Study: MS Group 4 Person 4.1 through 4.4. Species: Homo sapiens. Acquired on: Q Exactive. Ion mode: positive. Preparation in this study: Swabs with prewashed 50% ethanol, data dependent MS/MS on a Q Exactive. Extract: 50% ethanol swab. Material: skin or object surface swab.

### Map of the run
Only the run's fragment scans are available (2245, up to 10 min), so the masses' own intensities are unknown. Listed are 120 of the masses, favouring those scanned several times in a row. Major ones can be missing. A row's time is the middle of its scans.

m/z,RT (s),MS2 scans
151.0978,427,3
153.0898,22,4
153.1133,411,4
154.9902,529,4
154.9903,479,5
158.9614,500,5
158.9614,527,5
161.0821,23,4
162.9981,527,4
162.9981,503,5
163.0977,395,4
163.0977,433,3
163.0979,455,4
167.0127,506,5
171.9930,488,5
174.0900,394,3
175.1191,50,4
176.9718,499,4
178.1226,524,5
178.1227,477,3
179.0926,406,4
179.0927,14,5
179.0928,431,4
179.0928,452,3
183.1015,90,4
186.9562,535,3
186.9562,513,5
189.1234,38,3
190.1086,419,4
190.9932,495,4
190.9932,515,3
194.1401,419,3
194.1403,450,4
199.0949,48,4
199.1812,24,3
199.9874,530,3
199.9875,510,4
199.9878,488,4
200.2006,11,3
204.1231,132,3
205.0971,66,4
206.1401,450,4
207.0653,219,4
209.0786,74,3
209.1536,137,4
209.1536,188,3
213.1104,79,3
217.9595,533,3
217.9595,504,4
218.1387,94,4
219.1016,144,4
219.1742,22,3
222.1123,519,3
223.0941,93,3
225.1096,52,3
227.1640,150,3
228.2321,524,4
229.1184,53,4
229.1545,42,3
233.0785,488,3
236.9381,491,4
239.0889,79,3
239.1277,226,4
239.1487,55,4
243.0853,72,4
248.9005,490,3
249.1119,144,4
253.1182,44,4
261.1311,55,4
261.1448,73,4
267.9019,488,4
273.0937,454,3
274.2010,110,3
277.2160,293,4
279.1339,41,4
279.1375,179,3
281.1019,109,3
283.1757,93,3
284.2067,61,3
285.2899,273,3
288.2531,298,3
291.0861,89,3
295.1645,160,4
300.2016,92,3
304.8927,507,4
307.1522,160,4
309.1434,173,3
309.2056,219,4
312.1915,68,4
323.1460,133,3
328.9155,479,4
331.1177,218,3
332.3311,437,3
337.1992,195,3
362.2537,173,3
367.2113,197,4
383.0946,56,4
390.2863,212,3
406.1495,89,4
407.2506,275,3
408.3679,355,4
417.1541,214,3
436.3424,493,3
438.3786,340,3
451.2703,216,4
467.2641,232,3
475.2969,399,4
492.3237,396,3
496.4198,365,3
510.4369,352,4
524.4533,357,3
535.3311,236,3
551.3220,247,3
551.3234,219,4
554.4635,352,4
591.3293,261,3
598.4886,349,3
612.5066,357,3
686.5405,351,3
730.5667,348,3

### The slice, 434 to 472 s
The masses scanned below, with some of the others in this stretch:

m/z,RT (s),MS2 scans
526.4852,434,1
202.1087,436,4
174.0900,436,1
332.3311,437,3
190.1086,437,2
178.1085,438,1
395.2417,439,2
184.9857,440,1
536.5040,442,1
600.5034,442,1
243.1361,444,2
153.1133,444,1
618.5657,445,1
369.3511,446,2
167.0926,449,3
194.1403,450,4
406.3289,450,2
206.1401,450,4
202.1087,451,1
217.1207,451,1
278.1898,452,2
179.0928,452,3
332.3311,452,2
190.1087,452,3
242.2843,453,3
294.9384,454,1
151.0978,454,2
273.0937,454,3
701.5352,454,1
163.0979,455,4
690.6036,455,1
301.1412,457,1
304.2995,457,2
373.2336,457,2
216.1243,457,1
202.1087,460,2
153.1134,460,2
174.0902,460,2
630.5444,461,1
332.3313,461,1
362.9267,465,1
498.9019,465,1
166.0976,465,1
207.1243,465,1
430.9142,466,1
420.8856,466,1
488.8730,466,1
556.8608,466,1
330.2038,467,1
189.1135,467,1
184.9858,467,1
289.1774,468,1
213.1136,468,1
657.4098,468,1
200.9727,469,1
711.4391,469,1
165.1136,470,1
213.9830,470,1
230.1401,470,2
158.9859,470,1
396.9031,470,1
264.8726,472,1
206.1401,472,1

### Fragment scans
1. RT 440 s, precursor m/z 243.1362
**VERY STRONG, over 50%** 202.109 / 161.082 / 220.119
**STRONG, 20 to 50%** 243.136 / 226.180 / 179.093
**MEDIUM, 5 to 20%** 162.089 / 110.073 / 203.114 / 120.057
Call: Ion formula C12H15N6+; adduct and structure open. This ion alone may not settle the call.

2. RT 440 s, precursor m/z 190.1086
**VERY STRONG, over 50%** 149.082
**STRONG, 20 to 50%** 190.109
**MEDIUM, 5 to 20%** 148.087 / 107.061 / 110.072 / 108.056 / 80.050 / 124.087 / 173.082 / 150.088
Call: Ion formula C9H12N5+; adduct and structure open.

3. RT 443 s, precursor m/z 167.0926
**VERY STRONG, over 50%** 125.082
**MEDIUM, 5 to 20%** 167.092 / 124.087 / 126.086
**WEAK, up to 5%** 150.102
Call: Ion C7H11N4O+, likely [M+H]+ of C7H10N4O; structure open. Class: Organonitrogen compounds.
Candidates for C7H10N4O [M+H]+, with the chance of each:
CC(=O)Nc1nc(C)nc(C)n1 (in silico) (0.06)
CC(=O)Nc1nnc(C)c(C)n1 (in silico) (0.05)
N-[6-(methylamino)pyrimidin-4-yl]acetamide, CNc1cc(NC(C)=O)ncn1 (0.04)
none of these (0.85)

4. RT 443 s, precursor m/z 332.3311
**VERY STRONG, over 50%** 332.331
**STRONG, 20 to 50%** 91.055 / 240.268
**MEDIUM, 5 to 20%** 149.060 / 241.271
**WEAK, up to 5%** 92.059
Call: Ion formula C23H42N+; adduct and structure open. Class: Benzene and substituted derivatives.

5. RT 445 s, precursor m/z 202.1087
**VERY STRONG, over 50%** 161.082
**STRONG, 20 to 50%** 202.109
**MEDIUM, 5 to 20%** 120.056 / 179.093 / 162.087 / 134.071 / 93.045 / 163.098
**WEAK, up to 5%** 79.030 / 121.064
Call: Ion formula C10H12N5+; adduct and structure open.

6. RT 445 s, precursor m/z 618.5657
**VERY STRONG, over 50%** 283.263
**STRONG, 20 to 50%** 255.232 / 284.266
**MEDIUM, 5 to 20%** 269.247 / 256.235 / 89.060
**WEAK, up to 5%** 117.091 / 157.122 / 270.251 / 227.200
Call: Ion C36H76NO6+, likely [M+NH4]+ of C36H72O6; structure open. Class: Fatty Acyls.
Candidates for C36H72O6 [M+NH4]+, with the chance of each:
2-[2-[2-(2-dodecoxyethoxy)ethoxy]ethoxy]ethyl hexadecanoate, CCCCCCCCCCCCCCCC(=O)OCCOCCOCCOCCOCCCCCCCCCCCC (0.26)
CCCCCCCCCCCCCCCCCCCCCCCCCCCC(=O)OCCOCCOCCOCCO (in silico) (0.09)
none of these (0.65)

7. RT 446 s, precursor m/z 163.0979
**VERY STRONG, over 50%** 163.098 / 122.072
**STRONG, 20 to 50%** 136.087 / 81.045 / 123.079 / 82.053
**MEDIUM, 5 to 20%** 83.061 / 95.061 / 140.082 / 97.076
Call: Ion formula C8H11N4+; adduct and structure open.

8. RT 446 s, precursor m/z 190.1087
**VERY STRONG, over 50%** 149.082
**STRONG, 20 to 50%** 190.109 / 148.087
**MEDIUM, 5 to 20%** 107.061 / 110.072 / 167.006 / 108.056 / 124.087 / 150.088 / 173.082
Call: Ion formula C9H12N5+; adduct and structure open.

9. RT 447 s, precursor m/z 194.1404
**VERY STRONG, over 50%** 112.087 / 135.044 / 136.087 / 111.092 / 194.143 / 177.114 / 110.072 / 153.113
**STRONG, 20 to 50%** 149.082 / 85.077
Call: Ion formula C9H16N5+; adduct and structure open.

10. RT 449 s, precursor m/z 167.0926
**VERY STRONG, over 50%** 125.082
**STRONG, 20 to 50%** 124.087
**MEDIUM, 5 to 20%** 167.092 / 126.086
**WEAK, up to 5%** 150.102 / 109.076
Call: Ion formula C7H11N4O+; adduct and structure open. Class: Organonitrogen compounds.

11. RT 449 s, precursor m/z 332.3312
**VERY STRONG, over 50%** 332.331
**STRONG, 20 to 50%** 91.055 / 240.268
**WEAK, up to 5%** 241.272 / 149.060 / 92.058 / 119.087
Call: Ion formula C23H42N+; adduct and structure open. Class: Benzene and substituted derivatives.

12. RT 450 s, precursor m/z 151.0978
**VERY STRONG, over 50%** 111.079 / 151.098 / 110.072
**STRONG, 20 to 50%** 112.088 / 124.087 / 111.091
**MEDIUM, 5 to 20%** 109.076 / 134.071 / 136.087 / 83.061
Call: Ion formula C7H11N4+; adduct and structure open.

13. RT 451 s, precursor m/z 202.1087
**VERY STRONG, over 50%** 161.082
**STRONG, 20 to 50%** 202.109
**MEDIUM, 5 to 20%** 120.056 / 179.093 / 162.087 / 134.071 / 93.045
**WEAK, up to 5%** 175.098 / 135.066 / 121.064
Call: Ion formula C10H12N5+; adduct and structure open.

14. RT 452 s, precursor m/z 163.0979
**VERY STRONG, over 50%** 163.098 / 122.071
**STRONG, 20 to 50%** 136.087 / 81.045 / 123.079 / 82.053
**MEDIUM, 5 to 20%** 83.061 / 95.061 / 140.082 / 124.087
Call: Ion formula C8H11N4+; adduct and structure open.

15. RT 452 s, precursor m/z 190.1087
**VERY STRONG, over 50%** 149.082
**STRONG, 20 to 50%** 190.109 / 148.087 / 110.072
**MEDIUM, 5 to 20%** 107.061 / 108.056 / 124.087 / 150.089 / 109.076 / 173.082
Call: Ion formula C9H12N5+; adduct and structure open.

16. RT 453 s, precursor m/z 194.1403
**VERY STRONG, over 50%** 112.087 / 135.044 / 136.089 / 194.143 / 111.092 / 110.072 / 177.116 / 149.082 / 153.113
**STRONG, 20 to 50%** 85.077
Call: Ion formula C9H16N5+; adduct and structure open.

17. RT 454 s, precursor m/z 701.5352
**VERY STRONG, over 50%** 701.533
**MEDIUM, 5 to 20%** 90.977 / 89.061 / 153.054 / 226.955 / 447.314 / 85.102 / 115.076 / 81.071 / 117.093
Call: Small ions: 85.102 C6H13+.

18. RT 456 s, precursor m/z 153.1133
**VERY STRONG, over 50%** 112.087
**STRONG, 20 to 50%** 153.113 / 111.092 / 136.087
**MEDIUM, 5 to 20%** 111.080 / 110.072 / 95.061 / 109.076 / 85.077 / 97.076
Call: Ion formula C7H13N4+; adduct and structure open.

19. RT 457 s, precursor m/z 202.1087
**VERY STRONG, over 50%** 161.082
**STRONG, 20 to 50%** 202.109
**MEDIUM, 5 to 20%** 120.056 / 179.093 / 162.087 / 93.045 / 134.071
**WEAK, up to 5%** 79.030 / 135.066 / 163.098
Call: Ion formula C10H12N5+; adduct and structure open.

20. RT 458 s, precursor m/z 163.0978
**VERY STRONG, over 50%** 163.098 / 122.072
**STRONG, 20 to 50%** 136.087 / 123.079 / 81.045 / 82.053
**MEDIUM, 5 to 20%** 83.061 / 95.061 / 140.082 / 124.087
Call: Ion formula C8H11N4+; adduct and structure open.

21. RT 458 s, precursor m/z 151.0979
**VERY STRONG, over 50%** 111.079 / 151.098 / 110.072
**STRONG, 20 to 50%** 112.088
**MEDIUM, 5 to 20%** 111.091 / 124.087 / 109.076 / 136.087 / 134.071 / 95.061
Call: Ion formula C7H11N4+; adduct and structure open.

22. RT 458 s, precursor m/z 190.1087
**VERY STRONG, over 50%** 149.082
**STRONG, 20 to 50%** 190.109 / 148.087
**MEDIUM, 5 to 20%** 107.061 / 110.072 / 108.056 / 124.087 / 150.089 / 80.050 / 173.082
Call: Ion formula C9H12N5+; adduct and structure open.

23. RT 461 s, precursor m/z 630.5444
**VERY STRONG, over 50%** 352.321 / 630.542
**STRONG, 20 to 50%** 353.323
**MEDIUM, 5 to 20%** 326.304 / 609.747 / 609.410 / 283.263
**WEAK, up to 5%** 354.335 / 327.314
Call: Formula candidates: C40H72NO4+ 0.56.

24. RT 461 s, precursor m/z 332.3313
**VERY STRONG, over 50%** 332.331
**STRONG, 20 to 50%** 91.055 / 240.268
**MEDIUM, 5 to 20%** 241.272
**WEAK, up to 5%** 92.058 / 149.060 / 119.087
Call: Ion formula C23H42N+; adduct and structure open. Class: Benzene and substituted derivatives.

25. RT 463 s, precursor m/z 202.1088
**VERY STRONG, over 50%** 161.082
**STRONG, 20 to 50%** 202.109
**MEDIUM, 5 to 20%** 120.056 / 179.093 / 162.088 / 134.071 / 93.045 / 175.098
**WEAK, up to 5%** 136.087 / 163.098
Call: Ion formula C10H12N5+; adduct and structure open.

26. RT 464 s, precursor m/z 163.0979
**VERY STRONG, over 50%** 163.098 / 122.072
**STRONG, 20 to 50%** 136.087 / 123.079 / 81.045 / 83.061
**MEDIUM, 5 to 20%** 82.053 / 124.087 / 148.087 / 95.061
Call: Ion formula C8H11N4+; adduct and structure open.

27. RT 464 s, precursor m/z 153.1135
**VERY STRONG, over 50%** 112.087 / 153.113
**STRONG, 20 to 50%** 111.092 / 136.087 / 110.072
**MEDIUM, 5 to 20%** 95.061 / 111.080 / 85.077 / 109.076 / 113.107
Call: Ion formula C7H13N4+; adduct and structure open.

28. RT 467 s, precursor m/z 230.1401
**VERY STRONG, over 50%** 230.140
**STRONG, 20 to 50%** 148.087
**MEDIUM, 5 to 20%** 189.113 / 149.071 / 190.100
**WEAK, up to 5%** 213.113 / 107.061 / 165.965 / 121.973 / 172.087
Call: Ion formula C12H16N5+; adduct and structure open.

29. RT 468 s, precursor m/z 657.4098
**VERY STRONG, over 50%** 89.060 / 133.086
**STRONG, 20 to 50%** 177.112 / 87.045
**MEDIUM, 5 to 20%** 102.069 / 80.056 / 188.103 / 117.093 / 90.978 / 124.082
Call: Small ions: 133.086 C6H13O3+, 89.060 C4H9O2+, 87.045 C4H7O2+.

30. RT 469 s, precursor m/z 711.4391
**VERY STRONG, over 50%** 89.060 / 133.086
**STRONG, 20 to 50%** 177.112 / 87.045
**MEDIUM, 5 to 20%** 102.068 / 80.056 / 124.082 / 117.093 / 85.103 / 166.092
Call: Small ions: 133.086 C6H13O3+, 89.060 C4H9O2+.

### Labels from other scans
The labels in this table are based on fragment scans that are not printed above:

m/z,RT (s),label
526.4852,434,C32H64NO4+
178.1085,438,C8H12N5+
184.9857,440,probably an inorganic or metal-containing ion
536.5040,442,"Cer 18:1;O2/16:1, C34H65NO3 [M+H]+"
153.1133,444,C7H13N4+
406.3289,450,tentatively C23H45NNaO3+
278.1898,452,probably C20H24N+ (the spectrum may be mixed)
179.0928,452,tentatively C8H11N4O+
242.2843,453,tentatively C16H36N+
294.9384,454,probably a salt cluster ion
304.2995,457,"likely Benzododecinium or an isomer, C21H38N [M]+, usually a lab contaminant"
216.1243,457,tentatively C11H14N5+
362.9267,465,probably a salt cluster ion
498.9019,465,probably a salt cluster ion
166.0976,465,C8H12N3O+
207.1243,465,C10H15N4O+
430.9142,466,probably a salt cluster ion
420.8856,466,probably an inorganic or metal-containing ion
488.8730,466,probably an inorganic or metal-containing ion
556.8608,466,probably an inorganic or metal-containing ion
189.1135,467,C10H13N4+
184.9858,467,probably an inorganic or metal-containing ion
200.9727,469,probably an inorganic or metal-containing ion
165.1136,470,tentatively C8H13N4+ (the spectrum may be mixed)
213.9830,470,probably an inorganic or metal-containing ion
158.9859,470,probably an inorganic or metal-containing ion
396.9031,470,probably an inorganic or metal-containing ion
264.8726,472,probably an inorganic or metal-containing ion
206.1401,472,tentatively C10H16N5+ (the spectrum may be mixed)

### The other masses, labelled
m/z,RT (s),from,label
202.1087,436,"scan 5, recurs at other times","C10H12N5+ (perhaps background, or a peak's tail)"
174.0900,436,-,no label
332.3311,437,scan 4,C23H42N+
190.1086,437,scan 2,C9H12N5+
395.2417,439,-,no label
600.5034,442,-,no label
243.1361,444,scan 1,probably C12H15N6+
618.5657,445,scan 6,probably C36H72O6 [M+NH4]+
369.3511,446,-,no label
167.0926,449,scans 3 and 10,probably C7H10N4O [M+H]+
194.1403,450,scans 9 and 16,C9H16N5+
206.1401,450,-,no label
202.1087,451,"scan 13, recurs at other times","C10H12N5+ (perhaps background, or a peak's tail)"
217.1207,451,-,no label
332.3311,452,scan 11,C23H42N+
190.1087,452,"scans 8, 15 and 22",C9H12N5+
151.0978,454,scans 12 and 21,C7H11N4+
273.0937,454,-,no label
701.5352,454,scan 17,no label
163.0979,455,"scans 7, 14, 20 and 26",C8H11N4+
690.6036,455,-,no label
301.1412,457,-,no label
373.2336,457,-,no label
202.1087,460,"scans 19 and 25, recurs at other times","C10H12N5+ (perhaps background, or a peak's tail)"
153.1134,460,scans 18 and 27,C7H13N4+
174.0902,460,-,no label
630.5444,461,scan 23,no label
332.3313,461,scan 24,C23H42N+
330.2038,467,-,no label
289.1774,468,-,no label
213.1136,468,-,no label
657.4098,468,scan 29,no label
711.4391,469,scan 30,no label
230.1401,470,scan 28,C12H16N5+